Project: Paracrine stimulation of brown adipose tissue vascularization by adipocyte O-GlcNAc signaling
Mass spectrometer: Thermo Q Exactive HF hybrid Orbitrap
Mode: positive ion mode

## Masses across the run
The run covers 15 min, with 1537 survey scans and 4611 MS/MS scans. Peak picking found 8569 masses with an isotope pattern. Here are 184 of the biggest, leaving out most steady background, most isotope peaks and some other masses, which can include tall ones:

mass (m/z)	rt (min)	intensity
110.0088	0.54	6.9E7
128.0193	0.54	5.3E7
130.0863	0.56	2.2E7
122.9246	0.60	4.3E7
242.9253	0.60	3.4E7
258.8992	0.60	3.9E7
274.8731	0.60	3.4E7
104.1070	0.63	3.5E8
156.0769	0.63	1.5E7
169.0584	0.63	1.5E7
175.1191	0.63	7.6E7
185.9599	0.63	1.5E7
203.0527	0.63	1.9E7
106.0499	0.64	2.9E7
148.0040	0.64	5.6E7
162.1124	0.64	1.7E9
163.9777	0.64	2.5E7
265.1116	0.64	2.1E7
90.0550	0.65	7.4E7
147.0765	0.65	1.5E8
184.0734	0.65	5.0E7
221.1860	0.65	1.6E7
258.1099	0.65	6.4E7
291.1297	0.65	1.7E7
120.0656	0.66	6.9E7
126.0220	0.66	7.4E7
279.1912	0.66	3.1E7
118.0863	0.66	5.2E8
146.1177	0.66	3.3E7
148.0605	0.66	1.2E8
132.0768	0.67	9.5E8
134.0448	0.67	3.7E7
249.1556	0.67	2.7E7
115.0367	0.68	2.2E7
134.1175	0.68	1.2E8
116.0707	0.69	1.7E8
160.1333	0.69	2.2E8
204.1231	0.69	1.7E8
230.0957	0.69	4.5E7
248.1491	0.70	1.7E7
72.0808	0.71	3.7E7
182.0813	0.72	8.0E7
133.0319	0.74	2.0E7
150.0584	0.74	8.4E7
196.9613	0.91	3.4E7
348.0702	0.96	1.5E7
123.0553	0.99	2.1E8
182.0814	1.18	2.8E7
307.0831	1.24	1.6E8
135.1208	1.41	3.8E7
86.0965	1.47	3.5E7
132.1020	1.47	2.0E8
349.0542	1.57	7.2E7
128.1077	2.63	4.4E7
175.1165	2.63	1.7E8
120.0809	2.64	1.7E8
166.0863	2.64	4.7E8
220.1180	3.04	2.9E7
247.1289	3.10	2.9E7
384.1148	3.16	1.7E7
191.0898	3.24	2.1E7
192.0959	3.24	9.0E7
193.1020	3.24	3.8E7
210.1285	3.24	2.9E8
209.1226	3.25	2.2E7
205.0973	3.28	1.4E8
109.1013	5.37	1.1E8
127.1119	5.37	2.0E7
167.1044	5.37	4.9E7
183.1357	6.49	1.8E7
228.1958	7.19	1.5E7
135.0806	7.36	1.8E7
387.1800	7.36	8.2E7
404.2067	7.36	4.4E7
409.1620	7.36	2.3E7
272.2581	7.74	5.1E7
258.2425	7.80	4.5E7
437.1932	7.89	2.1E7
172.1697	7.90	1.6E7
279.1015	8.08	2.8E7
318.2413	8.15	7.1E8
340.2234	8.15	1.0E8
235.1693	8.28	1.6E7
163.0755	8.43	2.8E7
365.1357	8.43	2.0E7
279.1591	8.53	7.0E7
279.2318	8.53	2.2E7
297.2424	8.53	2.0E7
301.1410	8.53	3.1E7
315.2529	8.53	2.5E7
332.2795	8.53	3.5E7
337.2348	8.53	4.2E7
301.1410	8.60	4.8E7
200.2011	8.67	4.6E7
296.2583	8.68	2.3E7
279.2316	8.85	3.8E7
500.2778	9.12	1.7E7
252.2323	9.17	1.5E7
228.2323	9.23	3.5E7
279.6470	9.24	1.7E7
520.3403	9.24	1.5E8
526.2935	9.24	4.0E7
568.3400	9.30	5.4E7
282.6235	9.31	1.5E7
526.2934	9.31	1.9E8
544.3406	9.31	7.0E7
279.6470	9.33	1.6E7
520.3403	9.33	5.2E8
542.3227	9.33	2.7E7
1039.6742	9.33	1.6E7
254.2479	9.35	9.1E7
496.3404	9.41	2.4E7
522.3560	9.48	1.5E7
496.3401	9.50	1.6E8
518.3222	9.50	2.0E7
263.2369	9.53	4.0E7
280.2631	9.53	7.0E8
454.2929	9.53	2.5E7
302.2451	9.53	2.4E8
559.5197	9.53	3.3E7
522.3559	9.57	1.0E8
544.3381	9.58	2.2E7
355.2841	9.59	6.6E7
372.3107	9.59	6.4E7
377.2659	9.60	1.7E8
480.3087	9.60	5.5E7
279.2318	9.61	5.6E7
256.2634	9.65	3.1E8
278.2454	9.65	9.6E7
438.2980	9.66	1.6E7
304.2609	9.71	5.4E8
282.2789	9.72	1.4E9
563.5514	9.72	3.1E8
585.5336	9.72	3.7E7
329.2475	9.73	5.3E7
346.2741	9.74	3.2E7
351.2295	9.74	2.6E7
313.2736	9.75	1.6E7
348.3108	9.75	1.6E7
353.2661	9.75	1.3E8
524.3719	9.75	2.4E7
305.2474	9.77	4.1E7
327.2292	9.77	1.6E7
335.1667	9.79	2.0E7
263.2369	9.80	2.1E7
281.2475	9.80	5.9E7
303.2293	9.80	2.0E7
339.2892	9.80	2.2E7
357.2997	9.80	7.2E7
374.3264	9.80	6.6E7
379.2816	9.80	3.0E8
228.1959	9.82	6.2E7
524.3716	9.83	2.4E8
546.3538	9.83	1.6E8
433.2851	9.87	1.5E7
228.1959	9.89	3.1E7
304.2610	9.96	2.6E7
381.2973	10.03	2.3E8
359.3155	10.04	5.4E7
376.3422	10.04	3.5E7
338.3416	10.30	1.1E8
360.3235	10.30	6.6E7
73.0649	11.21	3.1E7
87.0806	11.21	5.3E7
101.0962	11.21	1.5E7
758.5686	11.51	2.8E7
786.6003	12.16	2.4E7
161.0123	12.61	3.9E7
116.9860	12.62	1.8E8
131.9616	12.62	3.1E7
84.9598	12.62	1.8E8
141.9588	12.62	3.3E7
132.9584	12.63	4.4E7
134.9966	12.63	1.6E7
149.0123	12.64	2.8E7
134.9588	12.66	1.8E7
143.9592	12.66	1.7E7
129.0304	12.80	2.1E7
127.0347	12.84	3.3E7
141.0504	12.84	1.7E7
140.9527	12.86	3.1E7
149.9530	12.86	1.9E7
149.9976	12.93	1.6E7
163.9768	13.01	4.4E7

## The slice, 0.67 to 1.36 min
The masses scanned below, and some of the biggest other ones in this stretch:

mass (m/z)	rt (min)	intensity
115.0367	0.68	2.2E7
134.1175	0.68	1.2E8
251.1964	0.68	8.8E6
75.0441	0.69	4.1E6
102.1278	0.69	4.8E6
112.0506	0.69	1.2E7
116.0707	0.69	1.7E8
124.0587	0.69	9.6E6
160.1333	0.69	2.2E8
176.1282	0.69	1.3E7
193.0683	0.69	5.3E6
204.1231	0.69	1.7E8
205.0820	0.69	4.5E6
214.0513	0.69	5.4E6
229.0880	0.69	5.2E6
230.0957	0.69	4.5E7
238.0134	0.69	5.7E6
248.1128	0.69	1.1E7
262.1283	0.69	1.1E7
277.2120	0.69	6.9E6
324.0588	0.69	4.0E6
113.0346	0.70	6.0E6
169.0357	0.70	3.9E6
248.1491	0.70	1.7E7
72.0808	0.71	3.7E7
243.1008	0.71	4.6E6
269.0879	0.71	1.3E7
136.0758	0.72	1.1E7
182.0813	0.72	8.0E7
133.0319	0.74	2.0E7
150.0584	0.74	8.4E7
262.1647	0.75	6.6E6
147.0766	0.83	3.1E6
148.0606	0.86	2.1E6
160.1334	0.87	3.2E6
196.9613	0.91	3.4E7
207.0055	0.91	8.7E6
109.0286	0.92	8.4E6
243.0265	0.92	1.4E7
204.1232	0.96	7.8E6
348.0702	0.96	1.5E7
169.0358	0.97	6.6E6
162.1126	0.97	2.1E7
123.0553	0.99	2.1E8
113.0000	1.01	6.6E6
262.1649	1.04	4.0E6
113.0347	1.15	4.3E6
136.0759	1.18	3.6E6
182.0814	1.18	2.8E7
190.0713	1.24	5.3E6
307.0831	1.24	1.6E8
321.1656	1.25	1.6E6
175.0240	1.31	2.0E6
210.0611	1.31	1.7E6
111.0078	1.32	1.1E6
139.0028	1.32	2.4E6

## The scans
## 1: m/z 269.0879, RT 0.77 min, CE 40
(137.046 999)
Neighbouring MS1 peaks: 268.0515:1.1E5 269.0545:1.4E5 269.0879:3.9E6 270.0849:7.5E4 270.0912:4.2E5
[M+H]+ of C10H12N4O5; best candidate, uncertain: Inosine, O=c1nc[nH]c2c1ncn2C1OC(CO)C(O)C1O. Estimated probability 0.60. Likely class: Purine nucleosides.
Assigned peaks: 137.046 = C5H5N4O+
Possible structures for C10H12N4O5 [M+H]+ (probability): Inosine, O=c1nc[nH]c2c1ncn2C1OC(CO)C(O)C1O (0.60) | Allopurinol riboside, OCC1OC(n2ncc3c(O)ncnc32)C(O)C1O (0.08) | not listed (0.32)

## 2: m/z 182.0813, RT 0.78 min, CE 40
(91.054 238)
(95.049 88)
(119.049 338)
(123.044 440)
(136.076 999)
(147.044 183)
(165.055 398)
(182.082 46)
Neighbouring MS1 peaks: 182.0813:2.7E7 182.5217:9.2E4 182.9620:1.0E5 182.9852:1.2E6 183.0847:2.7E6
Ion formula C9H12NO3+; adduct and structure open. Estimated probability 1.00. Likely class: Carboxylic acids and derivatives.
Assigned peaks: 91.054 = C7H7+ loss of C2H5NO3 | 95.049 = C6H7O+ loss of C3H5NO2 | 119.049 = C8H7O+ loss of CH5NO2 | 123.044 = C7H7O2+ loss of C2H5NO | 136.076 = C8H10NO+ loss of CH2O2 | 147.044 = C9H7O2+ loss of H2O + NH3 | 165.055 = C9H9O3+ loss of NH3 | 182.082 = C9H12NO3+ precursor

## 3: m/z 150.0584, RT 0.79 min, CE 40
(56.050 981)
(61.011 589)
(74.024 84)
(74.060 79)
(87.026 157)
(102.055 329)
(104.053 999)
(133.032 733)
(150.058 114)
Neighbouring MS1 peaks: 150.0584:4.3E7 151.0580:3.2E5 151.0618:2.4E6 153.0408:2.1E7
Methionine, C5H11NO2S, [M+H]+, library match (level 2). SMILES CSCCC(N)C(=O)O. Class: Organic acids and derivatives / Carboxylic acids and derivatives.
Assigned peaks: 56.050 = C3H6N+ loss of C2H6O2S | 61.011 = C2H5S+ loss of C3H7NO2 | 74.024 = C2H4NO2+ loss of C3H8S | 74.060 = C3H8NO+ loss of C2H4OS | 87.026 = C4H7S+ loss of CH5NO2 | 102.055 = C4H8NO2+ loss of CH4S | 104.053 = C4H10NS+ loss of CH2O2 | 133.032 = C5H9O2S+ loss of NH3 | 150.058 = C5H12NO2S+ precursor

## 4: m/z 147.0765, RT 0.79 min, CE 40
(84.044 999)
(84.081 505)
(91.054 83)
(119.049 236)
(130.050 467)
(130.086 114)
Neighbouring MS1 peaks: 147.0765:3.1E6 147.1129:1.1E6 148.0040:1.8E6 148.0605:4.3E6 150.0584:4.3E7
Best structure, with high confidence: Glutamine, NC(=O)CCC(N)C(=O)O (C5H10N2O3, [M+H]+). Estimated probability 0.92. Likely class: Carboxylic acids and derivatives.
Assigned peaks: 84.044 = C4H6NO+ loss of CH5NO2 | 130.050 = C5H8NO3+ loss of NH3
Possible structures for C5H10N2O3 [M+H]+ (probability): Glutamine, NC(=O)CCC(N)C(=O)O (0.92) | not listed (0.08)

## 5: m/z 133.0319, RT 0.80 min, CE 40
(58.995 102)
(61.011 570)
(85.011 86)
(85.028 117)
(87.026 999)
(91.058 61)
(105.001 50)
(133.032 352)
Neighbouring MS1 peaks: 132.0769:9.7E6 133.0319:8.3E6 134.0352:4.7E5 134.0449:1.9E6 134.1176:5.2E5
Elutes with scan 3, and the two masses fit one molecule, C5H11NO2S, as [M+H]+ there and [M+H-NH3]+ here. The ion is then C5H9O2S+.
Assigned peaks: 58.995 = C2H3S+ loss of C3H6O2 | 61.011 = C2H5S+ loss of C3H4O2 | 85.011 = C4H5S+ loss of CH4O2 | 85.028 = C4H5O2+ loss of CH4S | 87.026 = C4H7S+ loss of CH2O2 | 105.001 = C3H5O2S+ loss of C2H4 | 133.032 = C5H9O2S+ precursor

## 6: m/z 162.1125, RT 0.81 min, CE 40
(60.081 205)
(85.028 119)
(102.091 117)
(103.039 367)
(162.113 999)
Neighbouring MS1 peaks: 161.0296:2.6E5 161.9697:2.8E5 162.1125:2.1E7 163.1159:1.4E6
Ion formula C7H16NO3+; adduct and structure open. Estimated probability 1.00.
Assigned peaks: 60.081 = C3H10N+ | 85.028 = C4H5O2+ | 102.091 = C5H12NO+ loss of C2H4O2 | 103.039 = C4H7O3+ loss of C3H9N | 162.113 = C7H16NO3+ precursor

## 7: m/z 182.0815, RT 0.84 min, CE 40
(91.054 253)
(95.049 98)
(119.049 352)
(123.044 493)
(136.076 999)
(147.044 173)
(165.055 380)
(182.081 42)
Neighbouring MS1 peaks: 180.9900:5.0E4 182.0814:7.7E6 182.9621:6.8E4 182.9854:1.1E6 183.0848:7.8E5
Neutral formula C9H11NO3 ([M+H]+); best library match Tyrosine, SMILES NC(Cc1ccc(O)cc1)C(=O)O. Belongs to Organic acids and derivatives / Carboxylic acids and derivatives.
Assigned peaks: 91.054 = C7H7+ loss of C2H5NO3 | 95.049 = C6H7O+ loss of C3H5NO2 | 119.049 = C8H7O+ loss of CH5NO2 | 123.044 = C7H7O2+ loss of C2H5NO | 136.076 = C8H10NO+ loss of CH2O2 | 147.044 = C9H7O2+ loss of H2O + NH3 | 165.055 = C9H9O3+ loss of NH3 | 182.081 = C9H12NO3+ precursor

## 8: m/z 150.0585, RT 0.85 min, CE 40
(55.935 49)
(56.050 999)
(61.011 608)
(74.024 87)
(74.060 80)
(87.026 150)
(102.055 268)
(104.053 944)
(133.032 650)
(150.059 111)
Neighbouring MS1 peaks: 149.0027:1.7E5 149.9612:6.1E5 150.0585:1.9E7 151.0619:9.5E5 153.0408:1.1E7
[M+H]+ of Methionine (C5H11NO2S); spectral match. CSCCC(N)C(=O)O. (Carboxylic acids and derivatives).
Assigned peaks: 56.050 = C3H6N+ loss of C2H6O2S | 61.011 = C2H5S+ loss of C3H7NO2 | 74.024 = C2H4NO2+ loss of C3H8S | 74.060 = C3H8NO+ loss of C2H4OS | 87.026 = C4H7S+ loss of CH5NO2 | 102.055 = C4H8NO2+ loss of CH4S | 104.053 = C4H10NS+ loss of CH2O2 | 133.032 = C5H9O2S+ loss of NH3 | 150.059 = C5H12NO2S+ precursor

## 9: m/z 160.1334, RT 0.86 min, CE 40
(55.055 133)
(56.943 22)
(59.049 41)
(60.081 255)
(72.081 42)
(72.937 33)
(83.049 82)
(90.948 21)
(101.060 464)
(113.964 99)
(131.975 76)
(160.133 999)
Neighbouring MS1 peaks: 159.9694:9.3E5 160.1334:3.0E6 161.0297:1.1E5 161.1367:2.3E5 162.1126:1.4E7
Ion formula C8H18NO2+; adduct and structure open. Estimated probability 1.00.
Assigned peaks: 55.055 = C4H7+ | 59.049 = C3H7O+ | 60.081 = C3H10N+ | 72.081 = C4H10N+ loss of C4H8O2 | 83.049 = C5H7O+ | 101.060 = C5H9O2+ loss of C3H9N | 160.133 = C8H18NO2+ precursor

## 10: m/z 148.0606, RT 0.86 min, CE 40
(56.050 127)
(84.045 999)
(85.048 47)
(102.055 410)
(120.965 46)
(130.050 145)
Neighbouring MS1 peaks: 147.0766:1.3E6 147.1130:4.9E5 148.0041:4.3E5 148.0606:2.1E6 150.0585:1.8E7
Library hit: glutamic acid; C5H9NO4; [M+H]+; C(=O)(O)C(N)CCC(=O)O. Class: Organic acids and derivatives > Carboxylic acids and derivatives.
Assigned peaks: 56.050 = C3H6N+ loss of C2H4O4 | 84.045 = C4H6NO+ loss of CH2O2 + H2O | 102.055 = C4H8NO2+ loss of CH2O2 | 130.050 = C5H8NO3+ loss of H2O

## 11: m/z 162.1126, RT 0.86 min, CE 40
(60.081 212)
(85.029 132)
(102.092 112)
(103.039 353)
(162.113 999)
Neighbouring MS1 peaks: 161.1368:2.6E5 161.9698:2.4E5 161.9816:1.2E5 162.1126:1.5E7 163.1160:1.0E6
Ion formula C7H16NO3+; adduct and structure open. Estimated probability 1.00.
Assigned peaks: 60.081 = C3H10N+ | 85.029 = C4H5O2+ | 102.092 = C5H12NO+ loss of C2H4O2 | 103.039 = C4H7O3+ loss of C3H9N | 162.113 = C7H16NO3+ precursor

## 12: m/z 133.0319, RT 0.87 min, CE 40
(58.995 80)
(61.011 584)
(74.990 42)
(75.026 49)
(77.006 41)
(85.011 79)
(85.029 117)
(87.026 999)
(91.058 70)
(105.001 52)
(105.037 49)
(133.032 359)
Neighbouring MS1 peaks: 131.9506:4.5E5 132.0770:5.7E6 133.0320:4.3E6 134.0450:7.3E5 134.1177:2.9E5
Appears at about the same time as scan 3, and together they fit one molecule, C5H11NO2S, as [M+H]+ there and [M+H-NH3]+ here. The ion is then C5H9O2S+.
Assigned peaks: 58.995 = C2H3S+ loss of C3H6O2 | 61.011 = C2H5S+ loss of C3H4O2 | 74.990 = C2H3OS+ loss of C3H6O | 75.026 = C3H7S+ loss of C2H2O2 | 77.006 = C2H5OS+ loss of C3H4O | 85.011 = C4H5S+ loss of CH4O2 | 85.029 = C4H5O2+ loss of CH4S | 87.026 = C4H7S+ loss of CH2O2 | 105.001 = C3H5O2S+ loss of C2H4 | 105.037 = C4H9OS+ loss of CO | 133.032 = C5H9O2S+ precursor

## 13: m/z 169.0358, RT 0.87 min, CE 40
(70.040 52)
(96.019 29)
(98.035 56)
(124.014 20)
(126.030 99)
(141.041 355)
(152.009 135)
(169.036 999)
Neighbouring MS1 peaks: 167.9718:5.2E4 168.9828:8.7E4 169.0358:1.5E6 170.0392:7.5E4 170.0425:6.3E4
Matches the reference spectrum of Uric acid. Formula C5H4N4O3, ion [M+H]+, structure c1(O)nc2c(O)nc(O)nc2[nH]1. (Organoheterocyclic compounds > Imidazopyrimidines).
Assigned peaks: 96.019 = C3H2N3O+ loss of C2H3NO2 | 98.035 = C3H4N3O+ loss of C2HNO2 | 124.014 = C4H2N3O2+ loss of CH3NO | 126.030 = C4H4N3O2+ loss of HNCO | 141.041 = C4H5N4O2+ loss of CO | 169.036 = C5H5N4O3+ precursor

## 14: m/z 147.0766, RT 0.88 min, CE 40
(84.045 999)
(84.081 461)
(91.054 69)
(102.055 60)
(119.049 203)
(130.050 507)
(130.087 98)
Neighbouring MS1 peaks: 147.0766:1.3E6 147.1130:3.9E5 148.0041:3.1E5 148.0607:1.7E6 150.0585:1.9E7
Best structure, with high confidence: Glutamine, NC(=O)CCC(N)C(=O)O (C5H10N2O3, [M+H]+). Estimated probability 0.92. Likely class: Carboxylic acids and derivatives.
Assigned peaks: 84.045 = C4H6NO+ loss of CH5NO2 | 102.055 = C4H8NO2+ loss of CH3NO | 130.050 = C5H8NO3+ loss of NH3
Possible structures for C5H10N2O3 [M+H]+ (probability): Glutamine, NC(=O)CCC(N)C(=O)O (0.92) | not listed (0.08)

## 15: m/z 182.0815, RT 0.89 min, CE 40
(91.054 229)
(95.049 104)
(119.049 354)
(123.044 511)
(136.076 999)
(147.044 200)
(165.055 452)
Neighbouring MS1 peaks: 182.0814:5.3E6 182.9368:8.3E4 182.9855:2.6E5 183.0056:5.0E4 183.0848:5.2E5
Ion formula C9H12NO3+; adduct and structure open. Estimated probability 1.00. Likely class: Carboxylic acids and derivatives.
Assigned peaks: 91.054 = C7H7+ loss of C2H5NO3 | 95.049 = C6H7O+ loss of C3H5NO2 | 119.049 = C8H7O+ loss of CH5NO2 | 123.044 = C7H7O2+ loss of C2H5NO | 136.076 = C8H10NO+ loss of CH2O2 | 147.044 = C9H7O2+ loss of H2O + NH3 | 165.055 = C9H9O3+ loss of NH3

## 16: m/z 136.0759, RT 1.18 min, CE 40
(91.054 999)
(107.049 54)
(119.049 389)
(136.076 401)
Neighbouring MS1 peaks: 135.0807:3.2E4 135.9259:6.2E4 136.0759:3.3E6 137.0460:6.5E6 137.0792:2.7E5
Ion formula C8H10NO+; adduct and structure open. Possibly formed in the source. Estimated probability 1.00.
Assigned peaks: 91.054 = C7H7+ loss of CH3NO | 107.049 = C7H7O+ loss of CH3N | 119.049 = C8H7O+ loss of NH3 | 136.076 = C8H10NO+ precursor

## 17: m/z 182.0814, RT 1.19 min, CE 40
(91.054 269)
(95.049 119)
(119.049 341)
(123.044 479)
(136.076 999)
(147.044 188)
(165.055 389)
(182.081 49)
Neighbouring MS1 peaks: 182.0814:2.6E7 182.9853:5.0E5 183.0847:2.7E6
Ion formula C9H12NO3+; adduct and structure open. Estimated probability 1.00. Likely class: Carboxylic acids and derivatives.
Assigned peaks: 91.054 = C7H7+ loss of C2H5NO3 | 95.049 = C6H7O+ loss of C3H5NO2 | 119.049 = C8H7O+ loss of CH5NO2 | 123.044 = C7H7O2+ loss of C2H5NO | 136.076 = C8H10NO+ loss of CH2O2 | 147.044 = C9H7O2+ loss of H2O + NH3 | 165.055 = C9H9O3+ loss of NH3 | 182.081 = C9H12NO3+ precursor

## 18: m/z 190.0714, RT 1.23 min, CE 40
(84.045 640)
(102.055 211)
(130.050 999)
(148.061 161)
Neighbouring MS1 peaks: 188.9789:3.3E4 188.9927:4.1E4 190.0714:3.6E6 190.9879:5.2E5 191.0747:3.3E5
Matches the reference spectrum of N-acetyl-dl-glutamic acid. Formula C7H11NO5, ion [M+H]+, structure CC(O)=NC(CCC(=O)O)C(=O)O. Belongs to Organic acids and derivatives / Carboxylic acids and derivatives.
Assigned peaks: 84.045 = C4H6NO+ | 102.055 = C4H8NO2+ loss of C3H4O3 | 130.050 = C5H8NO3+ loss of C2H4O2 | 148.061 = C5H10NO4+ loss of C2H2O

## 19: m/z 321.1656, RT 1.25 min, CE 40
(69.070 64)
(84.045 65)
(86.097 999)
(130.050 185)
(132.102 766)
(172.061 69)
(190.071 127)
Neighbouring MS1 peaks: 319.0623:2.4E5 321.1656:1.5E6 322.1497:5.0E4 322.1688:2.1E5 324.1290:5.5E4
C13H25N2O7+ fits the precursor's mass; [M+H]+ of C13H24N2O7. Structure not assigned.
Assigned peaks: 69.070 = C5H9+ | 84.045 = C4H6NO+ | 86.097 = C5H12N+ | 130.050 = C5H8NO3+ | 132.102 = C6H14NO2+ | 172.061 = C7H10NO4+ | 190.071 = C7H12NO5+

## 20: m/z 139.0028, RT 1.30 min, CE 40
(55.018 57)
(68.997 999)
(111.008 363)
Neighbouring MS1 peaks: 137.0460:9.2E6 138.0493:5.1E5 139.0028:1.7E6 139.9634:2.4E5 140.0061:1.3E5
Ion formula C6H3O4+; adduct and structure open. Possibly formed in the source. Estimated probability 1.00.
Assigned peaks: 55.018 = C3H3O+ loss of C3O3 | 68.997 = C3HO2+ loss of C3H2O2 | 111.008 = C5H3O3+ loss of CO

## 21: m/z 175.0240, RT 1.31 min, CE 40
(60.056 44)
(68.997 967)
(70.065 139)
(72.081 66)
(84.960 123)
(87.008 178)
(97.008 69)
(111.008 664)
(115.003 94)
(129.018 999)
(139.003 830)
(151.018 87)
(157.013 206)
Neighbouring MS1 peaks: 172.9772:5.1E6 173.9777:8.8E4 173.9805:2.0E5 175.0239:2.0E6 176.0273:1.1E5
Level 4: C6H7O6+.
Assigned peaks: 68.997 = C3HO2+ | 87.008 = C3H3O3+ loss of C3H4O3 | 111.008 = C5H3O3+ loss of CH2O2 + H2O | 115.003 = C4H3O4+ loss of C2H4O2 | 129.018 = C5H5O4+ loss of CH2O2 | 157.013 = C6H5O5+ loss of H2O

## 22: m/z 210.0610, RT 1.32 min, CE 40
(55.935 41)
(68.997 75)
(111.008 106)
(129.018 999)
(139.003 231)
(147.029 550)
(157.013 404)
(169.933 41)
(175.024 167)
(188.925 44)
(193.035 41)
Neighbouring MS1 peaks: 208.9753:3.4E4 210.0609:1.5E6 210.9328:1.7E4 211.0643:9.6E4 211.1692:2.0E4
Putatively Citric acid (C6H8O7, [M+NH4]+): O=C(O)CC(O)(CC(=O)O)C(=O)O. Belongs to Carboxylic acids and derivatives.
Assigned peaks: 68.997 = C3HO2+ | 111.008 = C5H3O3+ | 129.018 = C5H5O4+ | 147.029 = C5H7O5+ loss of CH5NO2 | 157.013 = C6H5O5+ loss of 2 H2O + NH3 | 175.024 = C6H7O6+ loss of H2O + NH3 | 193.035 = C6H9O7+ loss of NH3

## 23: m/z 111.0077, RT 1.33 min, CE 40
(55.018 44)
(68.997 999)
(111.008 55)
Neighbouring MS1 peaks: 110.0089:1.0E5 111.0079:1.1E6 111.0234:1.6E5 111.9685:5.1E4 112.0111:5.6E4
Appears at about the same time as scan 22, whose fragments include this mass, so it may be a piece broken off in the ion source. From this scan alone: Ion formula C5H3O3+; adduct and structure open. Possibly formed in the source. Estimated probability 0.95.
Assigned peaks: 55.018 = C3H3O+ loss of C2O2 | 68.997 = C3HO2+ loss of C2H2O | 111.008 = C5H3O3+ precursor

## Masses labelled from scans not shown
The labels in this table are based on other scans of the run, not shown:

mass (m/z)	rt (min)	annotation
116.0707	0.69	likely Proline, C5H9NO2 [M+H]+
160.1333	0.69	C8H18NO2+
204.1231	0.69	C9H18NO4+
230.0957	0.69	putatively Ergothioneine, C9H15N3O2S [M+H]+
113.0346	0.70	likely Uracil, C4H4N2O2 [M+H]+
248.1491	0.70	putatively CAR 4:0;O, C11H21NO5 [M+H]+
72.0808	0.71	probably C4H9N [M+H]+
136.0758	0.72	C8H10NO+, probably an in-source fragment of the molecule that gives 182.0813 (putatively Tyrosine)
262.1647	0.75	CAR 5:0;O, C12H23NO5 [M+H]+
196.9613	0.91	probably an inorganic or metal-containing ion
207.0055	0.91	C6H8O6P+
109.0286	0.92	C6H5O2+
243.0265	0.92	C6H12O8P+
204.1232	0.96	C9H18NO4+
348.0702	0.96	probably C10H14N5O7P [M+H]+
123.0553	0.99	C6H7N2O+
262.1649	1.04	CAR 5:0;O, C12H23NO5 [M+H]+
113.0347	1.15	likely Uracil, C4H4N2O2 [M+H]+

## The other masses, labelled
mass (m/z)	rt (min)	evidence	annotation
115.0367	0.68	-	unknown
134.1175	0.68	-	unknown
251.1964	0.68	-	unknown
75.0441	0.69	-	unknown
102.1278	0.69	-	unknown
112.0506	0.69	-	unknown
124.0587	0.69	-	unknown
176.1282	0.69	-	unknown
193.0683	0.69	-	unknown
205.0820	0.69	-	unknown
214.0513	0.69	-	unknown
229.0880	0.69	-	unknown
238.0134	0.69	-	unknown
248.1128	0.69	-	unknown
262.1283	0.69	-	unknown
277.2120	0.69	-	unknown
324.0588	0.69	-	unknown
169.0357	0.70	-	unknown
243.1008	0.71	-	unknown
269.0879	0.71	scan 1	tentatively Inosine, C10H12N4O5 [M+H]+
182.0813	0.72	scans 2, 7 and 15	putatively Tyrosine, C9H11NO3 [M+H]+
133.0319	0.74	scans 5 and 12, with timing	probably [M+H-NH3]+ of the molecule that gives 150.0584 (putatively Methionine)
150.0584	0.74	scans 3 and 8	putatively Methionine, C5H11NO2S [M+H]+
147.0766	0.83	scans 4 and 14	Glutamine, C5H10N2O3 [M+H]+
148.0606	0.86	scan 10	putatively glutamic acid, C5H9NO4 [M+H]+
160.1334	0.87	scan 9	C8H18NO2+
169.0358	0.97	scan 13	putatively Uric acid, C5H4N4O3 [M+H]+
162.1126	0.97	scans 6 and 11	C7H16NO3+
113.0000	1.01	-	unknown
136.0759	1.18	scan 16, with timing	C8H10NO+, probably an in-source fragment of the molecule that gives 182.0814 (C9H12NO3+)
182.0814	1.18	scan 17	C9H12NO3+
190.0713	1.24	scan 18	putatively N-acetyl-dl-glutamic acid, C7H11NO5 [M+H]+
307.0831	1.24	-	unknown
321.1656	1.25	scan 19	probably C13H24N2O7 [M+H]+
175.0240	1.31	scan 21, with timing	probably [M+H-H2O]+ of the molecule that gives 210.0611 (putatively Citric acid)
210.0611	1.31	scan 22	putatively Citric acid, C6H8O7 [M+NH4]+
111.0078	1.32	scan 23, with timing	C5H3O3+, probably an in-source fragment of the molecule that gives 210.0611 (putatively Citric acid)
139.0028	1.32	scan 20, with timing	C6H3O4+, probably an in-source fragment of the molecule that gives 210.0611 (putatively Citric acid)

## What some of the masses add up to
- At 0.72 min, 2 masses probably come from one molecule, putatively Tyrosine (C9H11NO3): 182.0813 [M+H]+ and 136.0758 fragment.
- At 0.74 min, 2 masses probably come from one molecule, putatively Methionine (C5H11NO2S): 150.0584 [M+H]+ and 133.0319 [M+H-NH3]+.
- At 1.31 min, 4 masses probably come from one molecule, putatively Citric acid (C6H8O7): 210.0611 [M+NH4]+, 175.0240 [M+H-H2O]+, 111.0078 fragment and 139.0028 fragment.